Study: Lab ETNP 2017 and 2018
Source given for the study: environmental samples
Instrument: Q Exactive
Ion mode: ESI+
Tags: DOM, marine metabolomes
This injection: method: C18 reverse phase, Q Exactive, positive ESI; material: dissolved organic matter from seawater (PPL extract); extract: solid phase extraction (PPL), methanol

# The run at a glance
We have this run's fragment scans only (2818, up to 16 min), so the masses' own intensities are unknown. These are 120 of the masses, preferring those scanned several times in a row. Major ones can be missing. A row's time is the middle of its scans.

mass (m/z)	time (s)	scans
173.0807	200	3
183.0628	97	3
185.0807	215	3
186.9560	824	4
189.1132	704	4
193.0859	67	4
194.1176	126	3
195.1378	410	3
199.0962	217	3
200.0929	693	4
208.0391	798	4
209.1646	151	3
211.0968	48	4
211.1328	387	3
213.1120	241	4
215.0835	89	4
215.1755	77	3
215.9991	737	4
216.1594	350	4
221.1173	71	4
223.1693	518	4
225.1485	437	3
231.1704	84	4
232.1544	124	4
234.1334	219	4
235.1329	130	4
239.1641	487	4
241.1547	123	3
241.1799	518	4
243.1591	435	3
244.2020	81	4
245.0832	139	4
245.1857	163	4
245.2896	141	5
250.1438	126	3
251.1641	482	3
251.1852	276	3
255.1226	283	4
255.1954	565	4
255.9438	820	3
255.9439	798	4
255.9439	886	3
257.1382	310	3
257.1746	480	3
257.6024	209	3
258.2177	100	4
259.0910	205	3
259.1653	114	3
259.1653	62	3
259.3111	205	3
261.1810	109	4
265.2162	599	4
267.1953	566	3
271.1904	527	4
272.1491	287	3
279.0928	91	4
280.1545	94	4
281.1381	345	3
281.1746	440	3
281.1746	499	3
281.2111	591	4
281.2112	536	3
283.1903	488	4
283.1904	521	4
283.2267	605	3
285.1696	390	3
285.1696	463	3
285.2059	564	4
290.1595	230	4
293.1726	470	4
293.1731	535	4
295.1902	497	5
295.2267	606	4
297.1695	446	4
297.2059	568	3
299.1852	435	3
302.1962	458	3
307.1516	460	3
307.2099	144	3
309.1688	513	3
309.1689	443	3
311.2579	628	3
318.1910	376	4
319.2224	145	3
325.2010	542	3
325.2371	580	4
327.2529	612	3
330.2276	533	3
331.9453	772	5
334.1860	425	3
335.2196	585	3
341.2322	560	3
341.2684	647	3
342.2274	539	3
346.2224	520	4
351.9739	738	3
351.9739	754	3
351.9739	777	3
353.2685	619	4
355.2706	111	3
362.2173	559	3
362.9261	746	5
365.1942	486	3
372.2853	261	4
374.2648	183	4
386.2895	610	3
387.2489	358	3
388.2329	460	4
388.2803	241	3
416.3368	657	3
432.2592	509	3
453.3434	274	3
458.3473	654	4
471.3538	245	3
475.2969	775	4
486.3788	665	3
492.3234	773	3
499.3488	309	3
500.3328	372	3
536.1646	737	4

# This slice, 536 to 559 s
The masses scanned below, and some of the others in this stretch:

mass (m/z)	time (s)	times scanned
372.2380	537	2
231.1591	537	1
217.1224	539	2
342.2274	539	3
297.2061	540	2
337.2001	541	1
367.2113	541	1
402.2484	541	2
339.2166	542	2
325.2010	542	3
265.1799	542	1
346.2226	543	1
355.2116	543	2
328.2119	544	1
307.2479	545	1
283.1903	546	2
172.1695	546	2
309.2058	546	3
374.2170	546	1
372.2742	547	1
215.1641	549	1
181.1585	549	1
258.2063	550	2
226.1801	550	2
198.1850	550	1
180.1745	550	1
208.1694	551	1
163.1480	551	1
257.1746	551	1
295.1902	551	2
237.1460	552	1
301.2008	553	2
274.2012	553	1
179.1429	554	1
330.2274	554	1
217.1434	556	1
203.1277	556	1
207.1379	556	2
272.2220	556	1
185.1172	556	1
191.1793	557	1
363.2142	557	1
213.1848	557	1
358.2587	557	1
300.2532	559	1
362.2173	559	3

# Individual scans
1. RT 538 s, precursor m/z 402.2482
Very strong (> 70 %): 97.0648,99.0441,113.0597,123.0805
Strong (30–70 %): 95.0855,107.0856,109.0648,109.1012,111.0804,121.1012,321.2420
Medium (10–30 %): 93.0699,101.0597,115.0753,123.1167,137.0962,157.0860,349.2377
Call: Tentative composition C20H36NO7+.
Peak formulas, by exact mass: 93.0699 C7H9+; 95.0855 C7H11+; 97.0648 C6H9O+; 99.0441 C5H7O2+; 101.0597 C5H9O2+; 107.0856 C8H11+; 109.0648 C7H9O+; 109.1012 C8H13+; 111.0804 C7H11O+; 113.0597 C6H9O2+; 115.0753 C6H11O2+; 123.1167 C9H15+; 157.0860 C8H13O3+

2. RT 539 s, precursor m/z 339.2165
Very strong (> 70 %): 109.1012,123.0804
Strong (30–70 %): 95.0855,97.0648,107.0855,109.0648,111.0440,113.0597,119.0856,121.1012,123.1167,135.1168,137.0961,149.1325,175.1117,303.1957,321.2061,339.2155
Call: Composition C19H31O5+; not identified further.
Peak formulas, by exact mass: 95.0855 C7H11+; 97.0648 C6H9O+; 107.0855 C8H11+; 109.0648 C7H9O+; 109.1012 C8H13+; 111.0440 C6H7O2+; 113.0597 C6H9O2+; 119.0856 C9H11+; 123.1167 C9H15+; 135.1168 C10H15+; 149.1325 C11H17+; 175.1117 C12H15O+; 303.1957 C19H27O3+ (loss of 2 H2O); 321.2061 C19H29O4+ (loss of H2O); 339.2155 C19H31O5+ precursor

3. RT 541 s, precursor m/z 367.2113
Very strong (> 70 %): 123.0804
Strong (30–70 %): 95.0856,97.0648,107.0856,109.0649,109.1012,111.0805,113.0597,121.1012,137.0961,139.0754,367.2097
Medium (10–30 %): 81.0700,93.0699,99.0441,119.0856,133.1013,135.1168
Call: Tentative composition C20H31O6+.
Peak formulas, by exact mass: 81.0700 C6H9+; 93.0699 C7H9+; 95.0856 C7H11+; 97.0648 C6H9O+; 99.0441 C5H7O2+; 107.0856 C8H11+; 109.0649 C7H9O+; 109.1012 C8H13+; 111.0805 C7H11O+; 113.0597 C6H9O2+; 119.0856 C9H11+; 133.1013 C10H13+; 135.1168 C10H15+; 139.0754 C8H11O2+; 367.2097 C20H31O6+ precursor

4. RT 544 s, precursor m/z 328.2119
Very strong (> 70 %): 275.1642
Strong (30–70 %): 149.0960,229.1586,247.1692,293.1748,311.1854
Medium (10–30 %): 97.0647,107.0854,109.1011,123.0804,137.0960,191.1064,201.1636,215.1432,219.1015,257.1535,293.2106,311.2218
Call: C17H30NO5+; most likely C17H26O5 as [M+NH4]+. No structure assigned.
Peak formulas, by exact mass: 97.0647 C6H9O+; 107.0854 C8H11+; 109.1011 C8H13+; 149.0960 C10H13O+; 201.1636 C15H21+; 215.1432 C15H19O+; 229.1586 C16H21O+; 247.1692 C16H23O2+; 257.1535 C17H21O2+; 275.1642 C17H23O3+ (loss of 2 H2O + NH3); 293.1748 C17H25O4+ (loss of H2O + NH3); 311.1854 C17H27O5+ (loss of NH3)

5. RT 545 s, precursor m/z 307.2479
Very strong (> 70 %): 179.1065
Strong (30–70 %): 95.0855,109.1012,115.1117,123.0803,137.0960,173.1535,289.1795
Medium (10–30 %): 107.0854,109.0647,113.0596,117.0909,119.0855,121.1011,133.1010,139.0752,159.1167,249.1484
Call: C16H35O5+; most likely C16H34O5 as [M+H]+. No structure assigned.
Peak formulas, by exact mass: 95.0855 C7H11+; 107.0854 C8H11+; 109.0647 C7H9O+; 109.1012 C8H13+; 113.0596 C6H9O2+; 115.1117 C7H15O+; 117.0909 C6H13O2+; 119.0855 C9H11+; 133.1010 C10H13+; 139.0752 C8H11O2+; 159.1167 C12H15+; 173.1535 C10H21O2+
Ranked candidates for C16H34O5 [M+H]+: CCCCOCC(C)OCC(C)OCC(C)OCC(C)O, p=0.10; 2-[2-[2-(2-butoxypropoxy)propoxy]propoxy]propan-1-ol, CCCCOC(C)COC(C)COC(C)COC(C)CO, p=0.04; not listed, p=0.86

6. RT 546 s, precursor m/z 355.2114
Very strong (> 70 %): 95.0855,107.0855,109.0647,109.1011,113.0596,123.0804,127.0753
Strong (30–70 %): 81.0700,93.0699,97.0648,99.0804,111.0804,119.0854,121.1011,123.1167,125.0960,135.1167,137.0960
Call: Composition C19H31O6+; not identified further.
Peak formulas, by exact mass: 81.0700 C6H9+; 93.0699 C7H9+; 95.0855 C7H11+; 97.0648 C6H9O+; 99.0804 C6H11O+; 107.0855 C8H11+; 109.0647 C7H9O+; 109.1011 C8H13+; 111.0804 C7H11O+; 113.0596 C6H9O2+; 119.0854 C9H11+; 123.1167 C9H15+; 125.0960 C8H13O+; 127.0753 C7H11O2+; 135.1167 C10H15+

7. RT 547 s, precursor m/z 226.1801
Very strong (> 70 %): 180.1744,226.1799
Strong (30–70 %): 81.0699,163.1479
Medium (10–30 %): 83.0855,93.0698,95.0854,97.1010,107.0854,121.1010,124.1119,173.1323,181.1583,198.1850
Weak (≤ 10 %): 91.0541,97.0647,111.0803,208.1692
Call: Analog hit: Brassylic acid | O=C(O)CCCCCCCCCCCC(=O)O | [M+H-H2O]+ | delta -0.9840 | +HN -O. 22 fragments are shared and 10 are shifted. Ion formula C13H24NO2+. Suggests O replaced by NH (such as acid to amide). Treat the relationship as a lead only.
Peak formulas, by exact mass: 81.0699 C6H9+; 83.0855 C6H11+; 91.0541 C7H7+; 93.0698 C7H9+; 95.0854 C7H11+; 97.0647 C6H9O+; 97.1010 C7H13+; 107.0854 C8H11+; 111.0803 C7H11O+; 124.1119 C8H14N+; 163.1479 C12H19+ (loss of CH5NO2); 173.1323 C13H17+ (loss of 2 H2O + NH3); 180.1744 C12H22N+ (loss of CH2O2); 181.1583 C12H21O+ (loss of CH3NO); 208.1692 C13H22NO+ (loss of H2O); 226.1799 C13H24NO2+ precursor

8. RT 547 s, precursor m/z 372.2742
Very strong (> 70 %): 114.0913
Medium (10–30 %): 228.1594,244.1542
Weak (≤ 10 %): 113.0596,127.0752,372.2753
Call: Composition C20H38NO5+; not identified further. Likely class: Fatty Acyls.
Peak formulas, by exact mass: 114.0913 C6H12NO+; 127.0752 C7H11O2+; 228.1594 C12H22NO3+; 244.1542 C12H22NO4+; 372.2753 C20H38NO5+ precursor

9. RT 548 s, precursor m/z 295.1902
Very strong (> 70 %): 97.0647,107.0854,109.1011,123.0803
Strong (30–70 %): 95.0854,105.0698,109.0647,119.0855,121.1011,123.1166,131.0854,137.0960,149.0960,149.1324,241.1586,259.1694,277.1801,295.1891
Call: Composition C17H27O4+; not identified further.
Peak formulas, by exact mass: 95.0854 C7H11+; 97.0647 C6H9O+; 105.0698 C8H9+; 107.0854 C8H11+; 109.0647 C7H9O+; 109.1011 C8H13+; 119.0855 C9H11+; 123.1166 C9H15+; 131.0854 C10H11+; 149.0960 C10H13O+; 149.1324 C11H17+; 241.1586 C17H21O+ (loss of 3 H2O); 259.1694 C17H23O2+ (loss of 2 H2O); 277.1801 C17H25O3+ (loss of H2O); 295.1891 C17H27O4+ precursor

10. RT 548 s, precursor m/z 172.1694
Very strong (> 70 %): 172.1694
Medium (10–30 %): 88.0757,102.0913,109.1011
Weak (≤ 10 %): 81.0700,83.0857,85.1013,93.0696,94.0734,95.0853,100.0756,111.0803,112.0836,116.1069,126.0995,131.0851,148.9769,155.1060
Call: C10H22NO+; most likely C10H21NO as [M+H]+. No structure assigned.
Peak formulas, by exact mass: 81.0700 C6H9+; 83.0857 C6H11+ (loss of C4H11NO); 85.1013 C6H13+ (loss of C4H9NO); 88.0757 C4H10NO+ (loss of C6H12); 95.0853 C7H11+; 100.0756 C5H10NO+ (loss of C5H12); 102.0913 C5H12NO+ (loss of C5H10); 109.1011 C8H13+; 116.1069 C6H14NO+ (loss of C4H8); 172.1694 C10H22NO+ precursor
Ranked candidates for C10H21NO [M+H]+: Decanamide, CCCCCCCCCC(N)=O, p=0.20; not listed, p=0.80

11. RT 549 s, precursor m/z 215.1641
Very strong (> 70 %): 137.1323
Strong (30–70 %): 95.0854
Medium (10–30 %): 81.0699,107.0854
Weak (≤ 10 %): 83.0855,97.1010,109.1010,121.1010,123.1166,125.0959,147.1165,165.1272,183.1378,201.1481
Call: C12H23O3+; most likely C12H22O3 as [M+H]+. No structure assigned.
Peak formulas, by exact mass: 81.0699 C6H9+; 95.0854 C7H11+; 97.1010 C7H13+; 107.0854 C8H11+; 109.1010 C8H13+; 123.1166 C9H15+ (loss of C3H8O3); 125.0959 C8H13O+ (loss of C4H10O2); 137.1323 C10H17+ (loss of C2H6O3); 147.1165 C11H15+; 165.1272 C11H17O+; 183.1378 C11H19O2+ (loss of CH4O); 201.1481 C11H21O3+ (loss of CH2)

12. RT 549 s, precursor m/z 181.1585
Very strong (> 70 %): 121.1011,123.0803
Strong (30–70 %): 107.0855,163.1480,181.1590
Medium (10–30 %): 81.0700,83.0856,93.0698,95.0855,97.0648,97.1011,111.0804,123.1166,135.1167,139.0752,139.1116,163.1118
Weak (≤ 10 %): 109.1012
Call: Composition C12H21O+; not identified further.
Peak formulas, by exact mass: 81.0700 C6H9+; 83.0856 C6H11+ (loss of C6H10O); 93.0698 C7H9+ (loss of C5H12O); 95.0855 C7H11+ (loss of C5H10O); 97.0648 C6H9O+ (loss of C6H12); 97.1011 C7H13+ (loss of C5H8O); 107.0855 C8H11+ (loss of C4H10O); 109.1012 C8H13+ (loss of C4H8O); 111.0804 C7H11O+ (loss of C5H10); 123.1166 C9H15+ (loss of C3H6O); 135.1167 C10H15+ (loss of C2H6O); 139.1116 C9H15O+ (loss of C3H6); 163.1480 C12H19+ (loss of H2O); 181.1590 C12H21O+ precursor

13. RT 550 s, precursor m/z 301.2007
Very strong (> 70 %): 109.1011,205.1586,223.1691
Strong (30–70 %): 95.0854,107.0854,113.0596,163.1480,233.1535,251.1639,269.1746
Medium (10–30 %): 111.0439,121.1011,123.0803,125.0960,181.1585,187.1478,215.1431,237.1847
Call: C16H29O5+; most likely C16H28O5 as [M+H]+. No structure assigned.
Peak formulas, by exact mass: 95.0854 C7H11+; 107.0854 C8H11+; 109.1011 C8H13+; 111.0439 C6H7O2+; 113.0596 C6H9O2+; 125.0960 C8H13O+; 163.1480 C12H19+; 181.1585 C12H21O+; 187.1478 C14H19+; 205.1586 C14H21O+; 215.1431 C15H19O+; 223.1691 C14H23O2+ (loss of C2H6O3); 233.1535 C15H21O2+; 237.1847 C15H25O2+ (loss of CH2O2 + H2O); 251.1639 C15H23O3+; 269.1746 C15H25O4+ (loss of CH4O)

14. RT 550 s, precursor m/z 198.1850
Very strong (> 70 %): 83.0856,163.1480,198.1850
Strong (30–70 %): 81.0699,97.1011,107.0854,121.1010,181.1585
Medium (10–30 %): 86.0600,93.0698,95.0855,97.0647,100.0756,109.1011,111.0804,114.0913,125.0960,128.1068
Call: Composition C12H24NO+; not identified further.
Peak formulas, by exact mass: 81.0699 C6H9+; 83.0856 C6H11+; 86.0600 C4H8NO+; 93.0698 C7H9+; 95.0855 C7H11+; 97.0647 C6H9O+; 97.1011 C7H13+; 100.0756 C5H10NO+ (loss of C7H14); 107.0854 C8H11+; 109.1011 C8H13+ (loss of C4H11NO); 111.0804 C7H11O+ (loss of C5H13N); 114.0913 C6H12NO+ (loss of C6H12); 125.0960 C8H13O+ (loss of C4H11N); 128.1068 C7H14NO+ (loss of C5H10); 163.1480 C12H19+ (loss of H2O + NH3); 181.1585 C12H21O+ (loss of NH3); 198.1850 C12H24NO+ precursor

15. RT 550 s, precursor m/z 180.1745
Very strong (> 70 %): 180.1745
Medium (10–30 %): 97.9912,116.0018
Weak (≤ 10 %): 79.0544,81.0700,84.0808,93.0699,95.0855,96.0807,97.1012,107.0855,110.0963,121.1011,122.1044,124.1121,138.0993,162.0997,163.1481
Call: Composition C12H22N+; not identified further. Possibly formed in the source.
Peak formulas, by exact mass: 79.0544 C6H7+; 81.0700 C6H9+ (loss of C6H13N); 84.0808 C5H10N+ (loss of C7H12); 93.0699 C7H9+ (loss of C5H13N); 95.0855 C7H11+ (loss of C5H11N); 96.0807 C6H10N+ (loss of C6H12); 97.1012 C7H13+ (loss of C5H9N); 107.0855 C8H11+ (loss of C4H11N); 110.0963 C7H12N+ (loss of C5H10); 124.1121 C8H14N+ (loss of C4H8); 163.1481 C12H19+ (loss of NH3); 180.1745 C12H22N+ precursor

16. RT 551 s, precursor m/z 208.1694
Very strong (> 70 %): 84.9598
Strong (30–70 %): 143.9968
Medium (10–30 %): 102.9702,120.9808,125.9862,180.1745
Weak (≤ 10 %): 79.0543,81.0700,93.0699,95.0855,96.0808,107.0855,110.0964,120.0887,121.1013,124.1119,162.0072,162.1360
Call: Composition C13H22NO+; not identified further. This ion alone may not settle the call. Much of the strong signal is not assigned to this ion.

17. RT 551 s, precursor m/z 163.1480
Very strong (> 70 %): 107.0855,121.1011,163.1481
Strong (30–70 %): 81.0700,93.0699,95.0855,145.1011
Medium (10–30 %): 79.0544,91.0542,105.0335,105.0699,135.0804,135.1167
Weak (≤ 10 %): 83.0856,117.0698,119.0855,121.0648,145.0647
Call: Composition C12H19+; not identified further. Possibly formed in the source.
Peak formulas, by exact mass: 79.0544 C6H7+ (loss of C6H12); 81.0700 C6H9+ (loss of C6H10); 83.0856 C6H11+ (loss of C6H8); 91.0542 C7H7+ (loss of C5H12); 93.0699 C7H9+ (loss of C5H10); 95.0855 C7H11+ (loss of C5H8); 105.0699 C8H9+ (loss of C4H10); 107.0855 C8H11+ (loss of C4H8); 119.0855 C9H11+ (loss of C3H8); 135.1167 C10H15+ (loss of C2H4); 163.1481 C12H19+ precursor

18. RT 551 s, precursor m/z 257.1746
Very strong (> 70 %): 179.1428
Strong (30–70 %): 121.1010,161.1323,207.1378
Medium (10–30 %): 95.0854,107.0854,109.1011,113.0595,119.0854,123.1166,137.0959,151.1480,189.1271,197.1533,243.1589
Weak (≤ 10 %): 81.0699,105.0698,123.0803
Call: Composition C14H25O4+; not identified further.
Peak formulas, by exact mass: 81.0699 C6H9+; 95.0854 C7H11+; 105.0698 C8H9+; 107.0854 C8H11+; 109.1011 C8H13+; 113.0595 C6H9O2+; 119.0854 C9H11+; 123.1166 C9H15+; 151.1480 C11H19+; 161.1323 C12H17+; 179.1428 C12H19O+ (loss of C2H6O3); 189.1271 C13H17O+; 197.1533 C12H21O2+ (loss of C2H4O2); 207.1378 C13H19O2+; 243.1589 C13H23O4+ (loss of CH2)

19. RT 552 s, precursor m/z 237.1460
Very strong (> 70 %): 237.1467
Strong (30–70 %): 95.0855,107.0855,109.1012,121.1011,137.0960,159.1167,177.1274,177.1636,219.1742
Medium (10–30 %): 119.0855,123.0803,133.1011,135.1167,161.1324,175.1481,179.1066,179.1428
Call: C12H22NaO3+; most likely C12H22O3 as [M+Na]+. No structure assigned. This ion alone may not settle the call.
Peak formulas, by exact mass: 95.0855 C7H11+; 107.0855 C8H11+; 109.1012 C8H13+; 119.0855 C9H11+; 133.1011 C10H13+; 135.1167 C10H15+; 159.1167 C12H15+; 161.1324 C12H17+; 177.1274 C12H17O+; 179.1428 C12H19O+; 237.1467 C12H22NaO3+ precursor

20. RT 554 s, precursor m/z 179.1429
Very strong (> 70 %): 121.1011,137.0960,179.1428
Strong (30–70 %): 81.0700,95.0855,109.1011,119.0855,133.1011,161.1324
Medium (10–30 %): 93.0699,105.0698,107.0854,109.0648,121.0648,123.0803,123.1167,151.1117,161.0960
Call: Composition C12H19O+; not identified further.
Peak formulas, by exact mass: 81.0700 C6H9+ (loss of C6H10O); 93.0699 C7H9+ (loss of C5H10O); 95.0855 C7H11+ (loss of C5H8O); 105.0698 C8H9+ (loss of C4H10O); 107.0854 C8H11+ (loss of C4H8O); 109.0648 C7H9O+ (loss of C5H10); 109.1011 C8H13+ (loss of C4H6O); 119.0855 C9H11+ (loss of C3H8O); 121.0648 C8H9O+ (loss of C4H10); 123.1167 C9H15+ (loss of C3H4O); 133.1011 C10H13+ (loss of C2H6O); 151.1117 C10H15O+ (loss of C2H4); 161.1324 C12H17+ (loss of H2O); 179.1428 C12H19O+ precursor

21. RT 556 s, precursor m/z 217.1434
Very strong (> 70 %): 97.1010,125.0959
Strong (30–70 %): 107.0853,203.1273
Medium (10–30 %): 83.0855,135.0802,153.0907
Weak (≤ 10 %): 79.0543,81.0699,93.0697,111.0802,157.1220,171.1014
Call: Likely Dimethyl azelate, COC(=O)CCCCCCCC(=O)OC (C11H20O4, [M+H]+).
Peak formulas, by exact mass: 79.0543 C6H7+; 81.0699 C6H9+; 83.0855 C6H11+; 93.0697 C7H9+; 97.1010 C7H13+; 107.0853 C8H11+; 125.0959 C8H13O+ (loss of C3H8O3); 135.0802 C9H11O+; 153.0907 C9H13O2+; 157.1220 C9H17O2+ (*CCCCCCCC(=O)OC); 203.1273 C10H19O4+ (loss of CH2)
Ranked candidates for C11H20O4 [M+H]+: Dimethyl azelate, COC(=O)CCCCCCCC(=O)OC, p=0.71; 10-Methoxy-10-oxodecanoic acid, COC(=O)CCCCCCCCC(=O)O, p=0.04; not listed, p=0.25

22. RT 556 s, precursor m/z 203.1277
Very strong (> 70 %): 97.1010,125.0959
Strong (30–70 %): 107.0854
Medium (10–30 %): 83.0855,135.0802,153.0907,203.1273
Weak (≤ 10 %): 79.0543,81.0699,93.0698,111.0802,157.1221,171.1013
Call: Composition C10H19O4+; not identified further. Possibly formed in the source.
Peak formulas, by exact mass: 79.0543 C6H7+; 81.0699 C6H9+; 83.0855 C6H11+; 93.0698 C7H9+; 97.1010 C7H13+; 107.0854 C8H11+; 125.0959 C8H13O+ (loss of C2H6O3); 135.0802 C9H11O+; 153.0907 C9H13O2+; 157.1221 C9H17O2+ (loss of CH2O2); 203.1273 C10H19O4+ precursor

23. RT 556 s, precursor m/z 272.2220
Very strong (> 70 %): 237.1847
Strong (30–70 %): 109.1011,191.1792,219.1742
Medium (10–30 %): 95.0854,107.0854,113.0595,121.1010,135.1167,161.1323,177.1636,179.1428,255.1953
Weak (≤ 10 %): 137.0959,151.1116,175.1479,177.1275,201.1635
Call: C15H30NO3+; most likely C15H26O3 as [M+NH4]+. No structure assigned.
Peak formulas, by exact mass: 95.0854 C7H11+; 107.0854 C8H11+; 109.1011 C8H13+; 113.0595 C6H9O2+; 135.1167 C10H15+; 161.1323 C12H17+; 175.1479 C13H19+; 177.1275 C12H17O+; 177.1636 C13H21+; 179.1428 C12H19O+; 191.1792 C14H23+; 201.1635 C15H21+; 219.1742 C15H23O+ (loss of 2 H2O + NH3); 237.1847 C15H25O2+ (loss of H2O + NH3); 255.1953 C15H27O3+ (loss of NH3)

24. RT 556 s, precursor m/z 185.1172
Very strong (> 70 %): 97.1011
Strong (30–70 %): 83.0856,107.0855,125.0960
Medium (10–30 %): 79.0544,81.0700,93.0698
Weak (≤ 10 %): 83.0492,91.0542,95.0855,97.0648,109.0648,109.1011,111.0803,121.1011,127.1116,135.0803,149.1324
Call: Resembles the [M+H-H2O]+ spectrum of Brassylic acid (O=C(O)CCCCCCCCCCCC(=O)O, m/z 227.1642); the precursor differs by -C3H6. (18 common, 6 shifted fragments) Ion formula C10H17O3+. The scaffold is a hypothesis.
Peak formulas, by exact mass: 79.0544 C6H7+; 81.0700 C6H9+; 83.0492 C5H7O+; 83.0856 C6H11+; 91.0542 C7H7+; 93.0698 C7H9+ (loss of C3H8O3); 95.0855 C7H11+ (loss of C3H6O3); 97.0648 C6H9O+ (loss of C4H8O2); 97.1011 C7H13+ (loss of C3H4O3); 107.0855 C8H11+ (loss of C2H6O3); 109.1011 C8H13+ (loss of C2H4O3); 111.0803 C7H11O+ (loss of C3H6O2); 125.0960 C8H13O+ (loss of C2H4O2)

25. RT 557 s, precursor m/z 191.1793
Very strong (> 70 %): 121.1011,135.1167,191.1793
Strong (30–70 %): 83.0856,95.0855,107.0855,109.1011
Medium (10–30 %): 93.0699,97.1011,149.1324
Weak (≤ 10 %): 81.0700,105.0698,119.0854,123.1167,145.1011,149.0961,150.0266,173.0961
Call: Composition C14H23+; not identified further.
Peak formulas, by exact mass: 81.0700 C6H9+; 83.0856 C6H11+; 93.0699 C7H9+ (loss of C7H14); 95.0855 C7H11+ (loss of C7H12); 97.1011 C7H13+ (loss of C7H10); 105.0698 C8H9+ (loss of C6H14); 107.0855 C8H11+ (loss of C6H12); 109.1011 C8H13+ (loss of C6H10); 119.0854 C9H11+ (loss of C5H12); 123.1167 C9H15+ (loss of C5H8); 135.1167 C10H15+ (loss of C4H8); 149.1324 C11H17+ (loss of C3H6); 191.1793 C14H23+ precursor

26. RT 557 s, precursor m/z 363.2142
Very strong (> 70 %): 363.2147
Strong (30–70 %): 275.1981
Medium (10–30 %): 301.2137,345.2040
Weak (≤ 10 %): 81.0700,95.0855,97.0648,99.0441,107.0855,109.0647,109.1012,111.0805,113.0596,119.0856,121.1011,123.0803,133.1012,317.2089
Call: Tentative composition C19H32NaO5+.
Peak formulas, by exact mass: 81.0700 C6H9+; 95.0855 C7H11+; 97.0648 C6H9O+; 99.0441 C5H7O2+; 107.0855 C8H11+; 109.0647 C7H9O+; 109.1012 C8H13+; 111.0805 C7H11O+; 113.0596 C6H9O2+; 119.0856 C9H11+; 133.1012 C10H13+; 275.1981 C16H28NaO2+ (loss of C3H4O3); 301.2137 C18H30NaO2+ (loss of CH2O3); 317.2089 C18H30NaO3+ (loss of CH2O2); 345.2040 C19H30NaO4+ (loss of H2O); 363.2147 C19H32NaO5+ precursor

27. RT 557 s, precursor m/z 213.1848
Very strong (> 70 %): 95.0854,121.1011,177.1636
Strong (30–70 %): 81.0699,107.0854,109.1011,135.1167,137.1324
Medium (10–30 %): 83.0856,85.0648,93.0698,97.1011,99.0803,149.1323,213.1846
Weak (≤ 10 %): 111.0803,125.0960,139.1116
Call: C13H25O2+; most likely C13H24O2 as [M+H]+. No structure assigned.
Peak formulas, by exact mass: 81.0699 C6H9+; 83.0856 C6H11+; 85.0648 C5H9O+; 93.0698 C7H9+; 95.0854 C7H11+; 97.1011 C7H13+; 99.0803 C6H11O+; 107.0854 C8H11+; 109.1011 C8H13+; 111.0803 C7H11O+; 125.0960 C8H13O+ (loss of C5H12O); 135.1167 C10H15+; 137.1324 C10H17+ (loss of C3H8O2); 139.1116 C9H15O+ (loss of C4H10O); 149.1323 C11H17+; 177.1636 C13H21+ (loss of 2 H2O); 213.1846 C13H25O2+ precursor

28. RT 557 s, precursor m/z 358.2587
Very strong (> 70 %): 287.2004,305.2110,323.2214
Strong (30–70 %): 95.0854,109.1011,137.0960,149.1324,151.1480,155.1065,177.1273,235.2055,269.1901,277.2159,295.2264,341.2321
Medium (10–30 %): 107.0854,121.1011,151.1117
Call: Composition C19H36NO5+; not identified further.
Peak formulas, by exact mass: 95.0854 C7H11+; 107.0854 C8H11+; 109.1011 C8H13+; 149.1324 C11H17+; 151.1117 C10H15O+; 151.1480 C11H19+; 155.1065 C9H15O2+; 177.1273 C12H17O+; 235.2055 C16H27O+; 269.1901 C19H25O+; 277.2159 C18H29O2+; 287.2004 C19H27O2+; 295.2264 C18H31O3+ (loss of CH5NO2); 305.2110 C19H29O3+ (loss of 2 H2O + NH3); 323.2214 C19H31O4+ (loss of H2O + NH3); 341.2321 C19H33O5+ (loss of NH3)

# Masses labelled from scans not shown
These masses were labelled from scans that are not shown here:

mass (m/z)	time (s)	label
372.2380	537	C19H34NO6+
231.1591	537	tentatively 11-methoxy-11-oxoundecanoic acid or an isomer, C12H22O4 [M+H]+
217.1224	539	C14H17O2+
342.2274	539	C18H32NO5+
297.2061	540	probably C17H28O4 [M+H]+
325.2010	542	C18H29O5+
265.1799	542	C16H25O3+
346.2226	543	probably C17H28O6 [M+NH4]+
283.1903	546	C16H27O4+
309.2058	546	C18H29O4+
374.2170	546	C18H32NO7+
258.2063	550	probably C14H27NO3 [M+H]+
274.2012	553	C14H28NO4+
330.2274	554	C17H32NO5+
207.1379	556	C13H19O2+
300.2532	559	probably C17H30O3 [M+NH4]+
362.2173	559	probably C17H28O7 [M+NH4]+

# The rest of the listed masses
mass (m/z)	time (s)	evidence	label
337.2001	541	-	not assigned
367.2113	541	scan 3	tentatively C20H31O6+
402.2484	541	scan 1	tentatively C20H36NO7+
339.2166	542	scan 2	C19H31O5+
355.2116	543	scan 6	C19H31O6+
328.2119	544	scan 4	probably C17H26O5 [M+NH4]+
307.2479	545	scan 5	probably C16H34O5 [M+H]+
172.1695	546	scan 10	probably C10H21NO [M+H]+
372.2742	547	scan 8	C20H38NO5+
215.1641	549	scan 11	probably C12H22O3 [M+H]+
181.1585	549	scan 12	C12H21O+
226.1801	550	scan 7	C13H24NO2+
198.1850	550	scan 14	C12H24NO+
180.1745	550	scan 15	C12H22N+
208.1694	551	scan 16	probably C13H22NO+ (the spectrum may be mixed)
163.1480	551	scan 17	C12H19+
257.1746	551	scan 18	C14H25O4+
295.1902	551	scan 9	C17H27O4+
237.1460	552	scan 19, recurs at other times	probably C12H22O3 [M+Na]+ (perhaps background, or a peak's tail)
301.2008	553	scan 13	probably C16H28O5 [M+H]+
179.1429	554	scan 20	C12H19O+
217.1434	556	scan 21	likely Dimethyl azelate, C11H20O4 [M+H]+
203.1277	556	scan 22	C10H19O4+
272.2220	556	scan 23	probably C15H26O3 [M+NH4]+
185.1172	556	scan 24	C10H17O3+
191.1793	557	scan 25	C14H23+
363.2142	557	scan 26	tentatively C19H32NaO5+
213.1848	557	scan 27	probably C13H24O2 [M+H]+
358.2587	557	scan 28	C19H36NO5+